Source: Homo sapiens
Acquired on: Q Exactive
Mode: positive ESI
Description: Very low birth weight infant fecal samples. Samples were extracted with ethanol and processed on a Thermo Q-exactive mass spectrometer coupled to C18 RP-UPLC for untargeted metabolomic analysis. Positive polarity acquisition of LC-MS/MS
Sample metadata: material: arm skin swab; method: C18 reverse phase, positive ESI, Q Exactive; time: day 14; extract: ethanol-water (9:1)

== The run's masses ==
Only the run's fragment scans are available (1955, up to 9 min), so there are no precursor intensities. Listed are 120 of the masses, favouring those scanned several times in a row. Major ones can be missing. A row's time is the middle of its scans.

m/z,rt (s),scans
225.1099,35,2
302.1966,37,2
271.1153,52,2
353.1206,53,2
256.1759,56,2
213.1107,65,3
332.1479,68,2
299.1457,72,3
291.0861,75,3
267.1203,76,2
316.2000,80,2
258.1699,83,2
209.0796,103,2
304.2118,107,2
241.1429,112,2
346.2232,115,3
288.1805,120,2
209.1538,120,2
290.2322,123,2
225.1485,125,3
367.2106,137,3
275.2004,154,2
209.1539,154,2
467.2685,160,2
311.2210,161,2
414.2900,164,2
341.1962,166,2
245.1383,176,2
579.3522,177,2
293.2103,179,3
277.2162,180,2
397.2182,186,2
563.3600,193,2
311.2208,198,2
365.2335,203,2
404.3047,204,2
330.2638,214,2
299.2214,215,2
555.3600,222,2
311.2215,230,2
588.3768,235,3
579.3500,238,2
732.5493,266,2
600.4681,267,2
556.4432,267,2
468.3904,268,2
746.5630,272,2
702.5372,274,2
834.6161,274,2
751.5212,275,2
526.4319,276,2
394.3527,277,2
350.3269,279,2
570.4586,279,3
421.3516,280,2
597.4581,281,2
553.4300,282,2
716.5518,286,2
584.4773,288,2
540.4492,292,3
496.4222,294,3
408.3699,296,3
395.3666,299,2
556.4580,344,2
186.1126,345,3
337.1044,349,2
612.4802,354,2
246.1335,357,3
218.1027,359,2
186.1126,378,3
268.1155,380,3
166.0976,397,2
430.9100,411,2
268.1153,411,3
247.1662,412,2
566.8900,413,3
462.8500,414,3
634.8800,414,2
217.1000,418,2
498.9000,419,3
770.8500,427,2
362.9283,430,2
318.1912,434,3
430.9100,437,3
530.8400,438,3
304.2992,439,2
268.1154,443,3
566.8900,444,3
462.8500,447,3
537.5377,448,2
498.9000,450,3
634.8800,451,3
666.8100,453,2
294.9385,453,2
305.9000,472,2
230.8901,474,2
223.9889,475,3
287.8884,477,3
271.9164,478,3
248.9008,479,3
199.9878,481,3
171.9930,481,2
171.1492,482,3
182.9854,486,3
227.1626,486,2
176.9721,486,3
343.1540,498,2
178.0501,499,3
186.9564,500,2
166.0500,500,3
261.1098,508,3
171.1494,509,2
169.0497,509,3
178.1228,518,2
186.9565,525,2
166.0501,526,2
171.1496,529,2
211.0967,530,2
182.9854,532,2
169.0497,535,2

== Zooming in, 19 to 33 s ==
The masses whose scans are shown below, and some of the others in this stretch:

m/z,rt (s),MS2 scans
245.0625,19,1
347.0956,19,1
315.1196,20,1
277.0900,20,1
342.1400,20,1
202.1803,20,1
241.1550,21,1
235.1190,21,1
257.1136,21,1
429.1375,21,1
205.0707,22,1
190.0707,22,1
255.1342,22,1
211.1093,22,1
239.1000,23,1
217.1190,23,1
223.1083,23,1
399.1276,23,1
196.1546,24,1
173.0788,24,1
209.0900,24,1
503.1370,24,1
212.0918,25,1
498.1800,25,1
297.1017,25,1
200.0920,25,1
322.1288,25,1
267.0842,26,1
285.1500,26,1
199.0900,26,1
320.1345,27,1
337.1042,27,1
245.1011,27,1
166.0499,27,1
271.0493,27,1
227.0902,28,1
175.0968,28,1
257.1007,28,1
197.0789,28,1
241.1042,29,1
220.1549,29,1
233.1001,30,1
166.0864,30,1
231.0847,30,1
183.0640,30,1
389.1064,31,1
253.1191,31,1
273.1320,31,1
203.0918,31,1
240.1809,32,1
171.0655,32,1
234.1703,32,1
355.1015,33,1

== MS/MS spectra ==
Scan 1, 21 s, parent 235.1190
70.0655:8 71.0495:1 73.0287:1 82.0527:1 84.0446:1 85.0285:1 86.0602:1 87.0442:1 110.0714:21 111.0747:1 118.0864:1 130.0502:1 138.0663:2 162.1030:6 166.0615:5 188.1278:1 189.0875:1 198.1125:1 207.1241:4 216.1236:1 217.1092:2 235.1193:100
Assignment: Losses: CO (carbon monoxide) to 207.1241. Characteristic ions: 110.0714 histidine immonium, 70.0655 pyrrolinium (proline/pyrrolidine immonium). [M+H]+, C11H14N4O2, O=C1NC(Cc2cnc[nH]2)C(=O)N2CCCC12, Cyclo(his-pro) [level 2] A positional isomer or stereoisomer could give the same spectrum.

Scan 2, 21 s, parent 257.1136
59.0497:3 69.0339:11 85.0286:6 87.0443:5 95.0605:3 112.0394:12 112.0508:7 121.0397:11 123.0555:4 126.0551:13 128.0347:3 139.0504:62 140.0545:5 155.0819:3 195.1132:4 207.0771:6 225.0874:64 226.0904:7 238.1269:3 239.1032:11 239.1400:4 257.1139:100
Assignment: Peaks explained: 225.0874 C10H13N2O4+, 139.0504 C6H7N2O2+, 126.0551 C6H8NO2+. Composition C11H17N2O5+; not identified further. Estimated probability 0.98.

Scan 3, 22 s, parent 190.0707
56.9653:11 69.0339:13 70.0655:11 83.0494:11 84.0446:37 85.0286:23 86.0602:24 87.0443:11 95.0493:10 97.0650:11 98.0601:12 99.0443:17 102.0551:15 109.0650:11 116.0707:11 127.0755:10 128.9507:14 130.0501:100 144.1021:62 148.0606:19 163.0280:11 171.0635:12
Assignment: Mass differences fit C2H2O to 148.0606, C2H4O2 to 130.0501, C2H2O3 to 116.0707. Peaks explained: 130.0501 C5H8NO3+, 86.0602 C4H8NO+, 85.0286 C4H5O2+, 84.0446 C4H6NO+. Tentatively N-acetyl-dl-glutamic acid, CC(=O)NC(CCC(=O)O)C(=O)O (C7H11NO5, [M+H]+). Estimated probability 0.63.
Structure candidates for C7H11NO5 [M+H]+, most likely first: N-acetyl-dl-glutamic acid, CC(=O)NC(CCC(=O)O)C(=O)O, p=63%; other, p=37%

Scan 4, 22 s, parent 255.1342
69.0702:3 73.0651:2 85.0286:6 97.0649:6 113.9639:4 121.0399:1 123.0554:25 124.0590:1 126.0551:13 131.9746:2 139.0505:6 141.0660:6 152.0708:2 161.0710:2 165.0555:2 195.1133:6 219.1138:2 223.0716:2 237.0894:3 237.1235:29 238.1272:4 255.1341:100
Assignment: Fragments: 237.1235 C12H17N2O3+, 123.0554 C6H7N2O+. C12H19N2O4+; most likely C12H18N2O4 as [M+H]+. No structure assigned. Estimated probability 0.88.

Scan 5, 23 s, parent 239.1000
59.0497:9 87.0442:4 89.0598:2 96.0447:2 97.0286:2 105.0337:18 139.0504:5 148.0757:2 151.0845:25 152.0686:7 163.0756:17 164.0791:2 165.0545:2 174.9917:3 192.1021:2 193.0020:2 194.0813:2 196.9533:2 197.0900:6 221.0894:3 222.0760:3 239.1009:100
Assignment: Mass differences fit H2O to 221.0894, C2H2O to 197.0900. Assigned product ions: 151.0845 C6H12N2NaO+, 105.0337 C7H5O+, 59.0497 C3H7O+. [M+Na]+ of C9H16N2O4; a weak lead is 2,5-Bis(acetylamino)pentanoic acid, CC(=O)NCCCC(NC(C)=O)C(=O)O or something close to it. Estimated probability 0.69.
Structure candidates for C9H16N2O4 [M+Na]+, most likely first: 2,5-Bis(acetylamino)pentanoic acid, CC(=O)NCCCC(NC(C)=O)C(=O)O, p=33%; other, p=67%

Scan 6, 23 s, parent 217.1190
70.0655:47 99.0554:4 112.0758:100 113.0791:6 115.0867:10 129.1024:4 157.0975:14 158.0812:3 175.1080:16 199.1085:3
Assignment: Appears at about the same time as scan 5, and together they fit one molecule, C9H16N2O4, as [M+Na]+ there and [M+H]+ here. Assigned product ions: 175.1080 C7H15N2O3+, 157.0975 C7H13N2O2+, 112.0758 C6H10NO+, 70.0655 C4H8N+. [M+H]+ of 2,5-Bis(acetylamino)pentanoic acid (C9H16N2O4); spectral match. CC(=O)NCCCC(NC(C)=O)C(=O)O

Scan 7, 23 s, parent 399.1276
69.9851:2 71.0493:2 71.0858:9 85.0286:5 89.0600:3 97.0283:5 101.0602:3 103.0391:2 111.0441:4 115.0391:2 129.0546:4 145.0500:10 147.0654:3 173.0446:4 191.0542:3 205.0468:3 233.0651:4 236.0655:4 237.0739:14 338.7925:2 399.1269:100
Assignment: Assigned ions: 237.0739 C10H14NaO5+, 145.0500 C6H9O4+. C16H24NaO10+; most likely C16H24O10 as [M+Na]+. No structure assigned. Estimated probability 0.97.

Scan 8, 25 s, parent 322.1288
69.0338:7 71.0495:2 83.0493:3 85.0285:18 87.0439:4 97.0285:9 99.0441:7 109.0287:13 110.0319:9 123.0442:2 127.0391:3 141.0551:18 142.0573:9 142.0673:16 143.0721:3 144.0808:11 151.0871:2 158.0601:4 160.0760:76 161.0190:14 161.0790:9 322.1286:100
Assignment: Mass differences fit C6H10O5 to 160.0760, C6H12O6 to 142.0673. C16H20NO6+; most likely C16H19NO6 as [M+H]+. No structure assigned. Estimated probability 0.85.

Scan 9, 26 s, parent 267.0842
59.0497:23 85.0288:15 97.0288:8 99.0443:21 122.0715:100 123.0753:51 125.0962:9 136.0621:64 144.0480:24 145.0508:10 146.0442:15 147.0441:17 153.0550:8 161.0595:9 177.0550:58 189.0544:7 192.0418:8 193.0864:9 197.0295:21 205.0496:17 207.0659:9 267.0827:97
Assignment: Best ion formula, uncertain: C11H16NaO6+. A better scan would help confirm this. Estimated probability 0.73.

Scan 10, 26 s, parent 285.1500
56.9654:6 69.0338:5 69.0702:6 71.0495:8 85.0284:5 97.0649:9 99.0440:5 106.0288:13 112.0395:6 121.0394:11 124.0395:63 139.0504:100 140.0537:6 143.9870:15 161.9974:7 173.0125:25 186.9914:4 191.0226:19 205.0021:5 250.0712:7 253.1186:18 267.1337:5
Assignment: Fragments with one fitting formula: 69.0702 C5H9+. No formula scored well. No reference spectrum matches.

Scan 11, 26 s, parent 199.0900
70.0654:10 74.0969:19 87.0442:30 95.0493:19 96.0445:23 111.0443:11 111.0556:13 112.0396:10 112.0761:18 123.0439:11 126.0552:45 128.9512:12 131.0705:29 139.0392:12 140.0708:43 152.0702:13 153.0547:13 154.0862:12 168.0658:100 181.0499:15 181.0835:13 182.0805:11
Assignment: Fragments with one fitting formula: 111.0556 C5H7N2O+, 74.0969 C4H12N+, 70.0654 C4H8N+. No formula scored well. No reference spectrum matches.

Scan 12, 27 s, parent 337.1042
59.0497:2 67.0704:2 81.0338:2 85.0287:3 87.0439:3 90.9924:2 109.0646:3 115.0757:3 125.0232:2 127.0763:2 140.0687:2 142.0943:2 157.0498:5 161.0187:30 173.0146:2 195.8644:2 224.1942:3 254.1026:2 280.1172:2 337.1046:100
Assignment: Best ion formula, uncertain: C18H18NaO5+. A better scan would help confirm this.

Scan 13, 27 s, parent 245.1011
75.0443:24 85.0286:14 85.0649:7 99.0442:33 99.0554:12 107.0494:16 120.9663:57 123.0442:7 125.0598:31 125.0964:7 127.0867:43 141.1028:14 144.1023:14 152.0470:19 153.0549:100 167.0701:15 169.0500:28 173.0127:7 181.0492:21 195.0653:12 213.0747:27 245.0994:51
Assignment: Mass differences fit CH4O to 213.0747, C6H10O4 to 99.0442. Fragments with one fitting formula: 99.0554 C4H7N2O+, 85.0286 C4H5O2+, 75.0443 C3H7O2+. No formula scored well. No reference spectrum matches.

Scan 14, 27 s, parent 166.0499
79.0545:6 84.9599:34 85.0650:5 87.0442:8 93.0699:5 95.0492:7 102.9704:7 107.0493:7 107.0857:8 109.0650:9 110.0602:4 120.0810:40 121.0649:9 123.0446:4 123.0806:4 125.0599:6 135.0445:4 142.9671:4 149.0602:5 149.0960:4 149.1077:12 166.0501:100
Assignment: Mass differences fit HNCO to 123.0446. Fragments: 107.0493 C7H7O+, 95.0492 C6H7O+, 79.0545 C6H7+. Best ion formula, uncertain: C8H8NO3+.

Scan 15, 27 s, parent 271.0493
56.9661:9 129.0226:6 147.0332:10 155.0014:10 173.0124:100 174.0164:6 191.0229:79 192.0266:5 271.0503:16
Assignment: Reads as metal adduct ion. Estimated probability 0.67.

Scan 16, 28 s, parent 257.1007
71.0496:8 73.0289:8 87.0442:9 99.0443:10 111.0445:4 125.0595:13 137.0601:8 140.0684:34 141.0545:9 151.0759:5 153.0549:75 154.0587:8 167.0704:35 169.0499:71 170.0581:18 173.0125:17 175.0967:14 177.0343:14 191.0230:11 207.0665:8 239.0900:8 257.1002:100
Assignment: Mass differences fit H2O to 239.0900, C5H8O4 to 125.0595. Assigned ions: 175.0967 C8H15O4+, 169.0499 C8H9O4+, 167.0704 C9H11O3+, 153.0549 C8H9O3+. Best ion formula, uncertain: C12H17O6+. Estimated probability 0.56.

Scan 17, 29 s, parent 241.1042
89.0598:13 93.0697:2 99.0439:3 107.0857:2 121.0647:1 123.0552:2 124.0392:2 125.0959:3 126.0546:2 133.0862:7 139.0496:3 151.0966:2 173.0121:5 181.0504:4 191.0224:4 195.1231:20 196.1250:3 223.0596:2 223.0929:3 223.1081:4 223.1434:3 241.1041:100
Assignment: Mass differences fit H2O to 223.0929. Best ion formula, uncertain: C10H18NaO5+. Another ion of the same compound would help confirm this.

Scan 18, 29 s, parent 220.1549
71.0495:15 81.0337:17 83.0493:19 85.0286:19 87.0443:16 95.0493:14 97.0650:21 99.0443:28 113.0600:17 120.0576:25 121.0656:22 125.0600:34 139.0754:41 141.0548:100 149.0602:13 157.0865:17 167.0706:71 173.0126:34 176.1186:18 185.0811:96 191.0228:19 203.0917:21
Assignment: Assigned product ions: 139.0754 C8H11O2+, 125.0600 C7H9O2+, 99.0443 C5H7O2+. C10H22NO4+; most likely C10H18O4 as [M+NH4]+. No structure assigned.

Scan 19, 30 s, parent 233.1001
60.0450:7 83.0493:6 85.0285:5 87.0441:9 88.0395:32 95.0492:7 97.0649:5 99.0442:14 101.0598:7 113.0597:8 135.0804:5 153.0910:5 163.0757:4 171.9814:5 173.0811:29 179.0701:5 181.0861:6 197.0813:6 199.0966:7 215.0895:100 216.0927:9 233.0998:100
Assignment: Mass differences fit H2O to 215.0895. Fragments: 215.0895 C8H16NaO5+, 173.0811 C8H13O4+, 99.0442 C5H7O2+. Best ion formula, uncertain: C8H18NaO6+. Estimated probability 0.56.

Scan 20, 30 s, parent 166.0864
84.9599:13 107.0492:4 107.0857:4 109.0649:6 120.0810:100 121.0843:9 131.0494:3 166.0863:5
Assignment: Assigned product ions: 120.0810 C8H10N+, 109.0649 C7H9O+. Composition C9H12NO2+; not identified further. Estimated probability 1.00.

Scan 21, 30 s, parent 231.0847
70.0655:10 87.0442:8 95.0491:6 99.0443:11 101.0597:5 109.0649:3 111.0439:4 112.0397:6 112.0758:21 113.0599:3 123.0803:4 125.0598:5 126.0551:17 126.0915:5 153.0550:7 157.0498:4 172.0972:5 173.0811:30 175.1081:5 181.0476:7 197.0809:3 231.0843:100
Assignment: Fragments with one fitting formula: 112.0397 C5H6NO2+, 87.0442 C4H7O2+, 70.0655 C4H8N+. Often a marker: 70.0655 (proline immonium); isomers are possible. No formula scored well. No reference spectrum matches.

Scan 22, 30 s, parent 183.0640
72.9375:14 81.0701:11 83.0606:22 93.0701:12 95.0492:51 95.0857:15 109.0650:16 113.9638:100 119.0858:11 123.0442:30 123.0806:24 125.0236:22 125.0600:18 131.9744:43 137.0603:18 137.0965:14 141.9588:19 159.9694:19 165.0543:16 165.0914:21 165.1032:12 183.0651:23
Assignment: Mass differences fit H2O to 165.0543, C2H4O2 to 123.0442. C9H11O4+; most likely C9H10O4 as [M+H]+. No structure assigned.

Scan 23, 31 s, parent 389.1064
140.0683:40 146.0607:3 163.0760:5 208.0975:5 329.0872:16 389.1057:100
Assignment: Mass differences fit C2H4O2 to 329.0872. Best ion formula, uncertain: C14H22NaO11+. Another ion of the same compound would help confirm this.

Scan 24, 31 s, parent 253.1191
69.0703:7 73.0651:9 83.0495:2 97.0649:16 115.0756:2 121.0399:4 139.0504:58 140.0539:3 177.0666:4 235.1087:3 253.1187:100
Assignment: Fragment formulas: 139.0504 C6H7N2O2+, 97.0649 C6H9O+, 73.0651 C4H9O+. C12H17N2O4+; most likely C12H16N2O4 as [M+H]+. No structure assigned. Estimated probability 0.73.

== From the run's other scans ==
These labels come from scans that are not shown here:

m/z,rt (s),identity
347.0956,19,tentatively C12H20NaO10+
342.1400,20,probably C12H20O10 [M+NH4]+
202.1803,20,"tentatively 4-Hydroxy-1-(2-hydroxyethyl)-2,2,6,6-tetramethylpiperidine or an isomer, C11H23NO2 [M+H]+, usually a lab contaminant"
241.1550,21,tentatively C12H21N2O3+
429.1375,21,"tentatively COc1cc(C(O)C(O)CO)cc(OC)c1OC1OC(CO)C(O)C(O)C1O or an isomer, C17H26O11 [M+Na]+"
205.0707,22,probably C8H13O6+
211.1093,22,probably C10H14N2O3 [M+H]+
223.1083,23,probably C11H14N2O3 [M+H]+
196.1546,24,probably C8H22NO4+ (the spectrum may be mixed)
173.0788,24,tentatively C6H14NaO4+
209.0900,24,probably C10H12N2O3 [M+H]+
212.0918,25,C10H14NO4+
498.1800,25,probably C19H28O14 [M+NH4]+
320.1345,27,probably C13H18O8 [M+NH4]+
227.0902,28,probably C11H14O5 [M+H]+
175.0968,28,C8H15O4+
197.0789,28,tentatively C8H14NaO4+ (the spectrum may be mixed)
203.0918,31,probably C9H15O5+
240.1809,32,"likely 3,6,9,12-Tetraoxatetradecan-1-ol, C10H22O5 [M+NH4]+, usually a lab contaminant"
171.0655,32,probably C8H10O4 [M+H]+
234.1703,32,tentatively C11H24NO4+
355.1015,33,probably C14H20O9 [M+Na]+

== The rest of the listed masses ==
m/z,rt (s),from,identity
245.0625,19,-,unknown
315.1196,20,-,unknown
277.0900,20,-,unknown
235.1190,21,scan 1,"putatively Cyclo(his-pro), C11H14N4O2 [M+H]+"
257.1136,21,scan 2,C11H17N2O5+
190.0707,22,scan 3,"tentatively N-acetyl-dl-glutamic acid, C7H11NO5 [M+H]+"
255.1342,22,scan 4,probably C12H18N2O4 [M+H]+
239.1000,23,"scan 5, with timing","probably [M+Na]+ of the molecule that gives 217.1190 (putatively 2,5-Bis(acetylamino)pentanoic acid)"
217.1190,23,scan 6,"putatively 2,5-Bis(acetylamino)pentanoic acid, C9H16N2O4 [M+H]+"
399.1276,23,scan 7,probably C16H24O10 [M+Na]+
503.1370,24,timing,probably [M+Na]+ of the molecule that gives 498.1800 (C19H28O14)
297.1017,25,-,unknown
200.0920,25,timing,probably [M+NH4]+ of the molecule that gives 183.0640 (C9H10O4)
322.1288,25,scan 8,probably C16H19NO6 [M+H]+
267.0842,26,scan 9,tentatively C11H16NaO6+
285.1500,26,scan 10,unknown
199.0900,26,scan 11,unknown
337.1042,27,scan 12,tentatively C18H18NaO5+
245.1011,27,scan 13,unknown
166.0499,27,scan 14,tentatively C8H8NO3+
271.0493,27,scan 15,probably a metal adduct ion
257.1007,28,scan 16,tentatively C12H17O6+
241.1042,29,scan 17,tentatively C10H18NaO5+
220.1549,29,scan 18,probably C10H18O4 [M+NH4]+
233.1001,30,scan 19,tentatively C8H18NaO6+
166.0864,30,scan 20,C9H12NO2+
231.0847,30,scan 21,unknown
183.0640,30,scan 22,probably C9H10O4 [M+H]+
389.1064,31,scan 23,tentatively C14H22NaO11+
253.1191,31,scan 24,probably C12H16N2O4 [M+H]+
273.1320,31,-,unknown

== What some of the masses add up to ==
- At 23 s, 2 masses probably come from one molecule, putatively 2,5-Bis(acetylamino)pentanoic acid (C9H16N2O4): 217.1190 [M+H]+ and 239.1000 [M+Na]+.
- At 25 s, 2 masses probably come from one molecule, C19H28O14: 498.1800 [M+NH4]+ and 503.1370 [M+Na]+.
- At 30 s, 2 masses probably come from one molecule, C9H10O4: 183.0640 [M+H]+ and 200.0920 [M+NH4]+.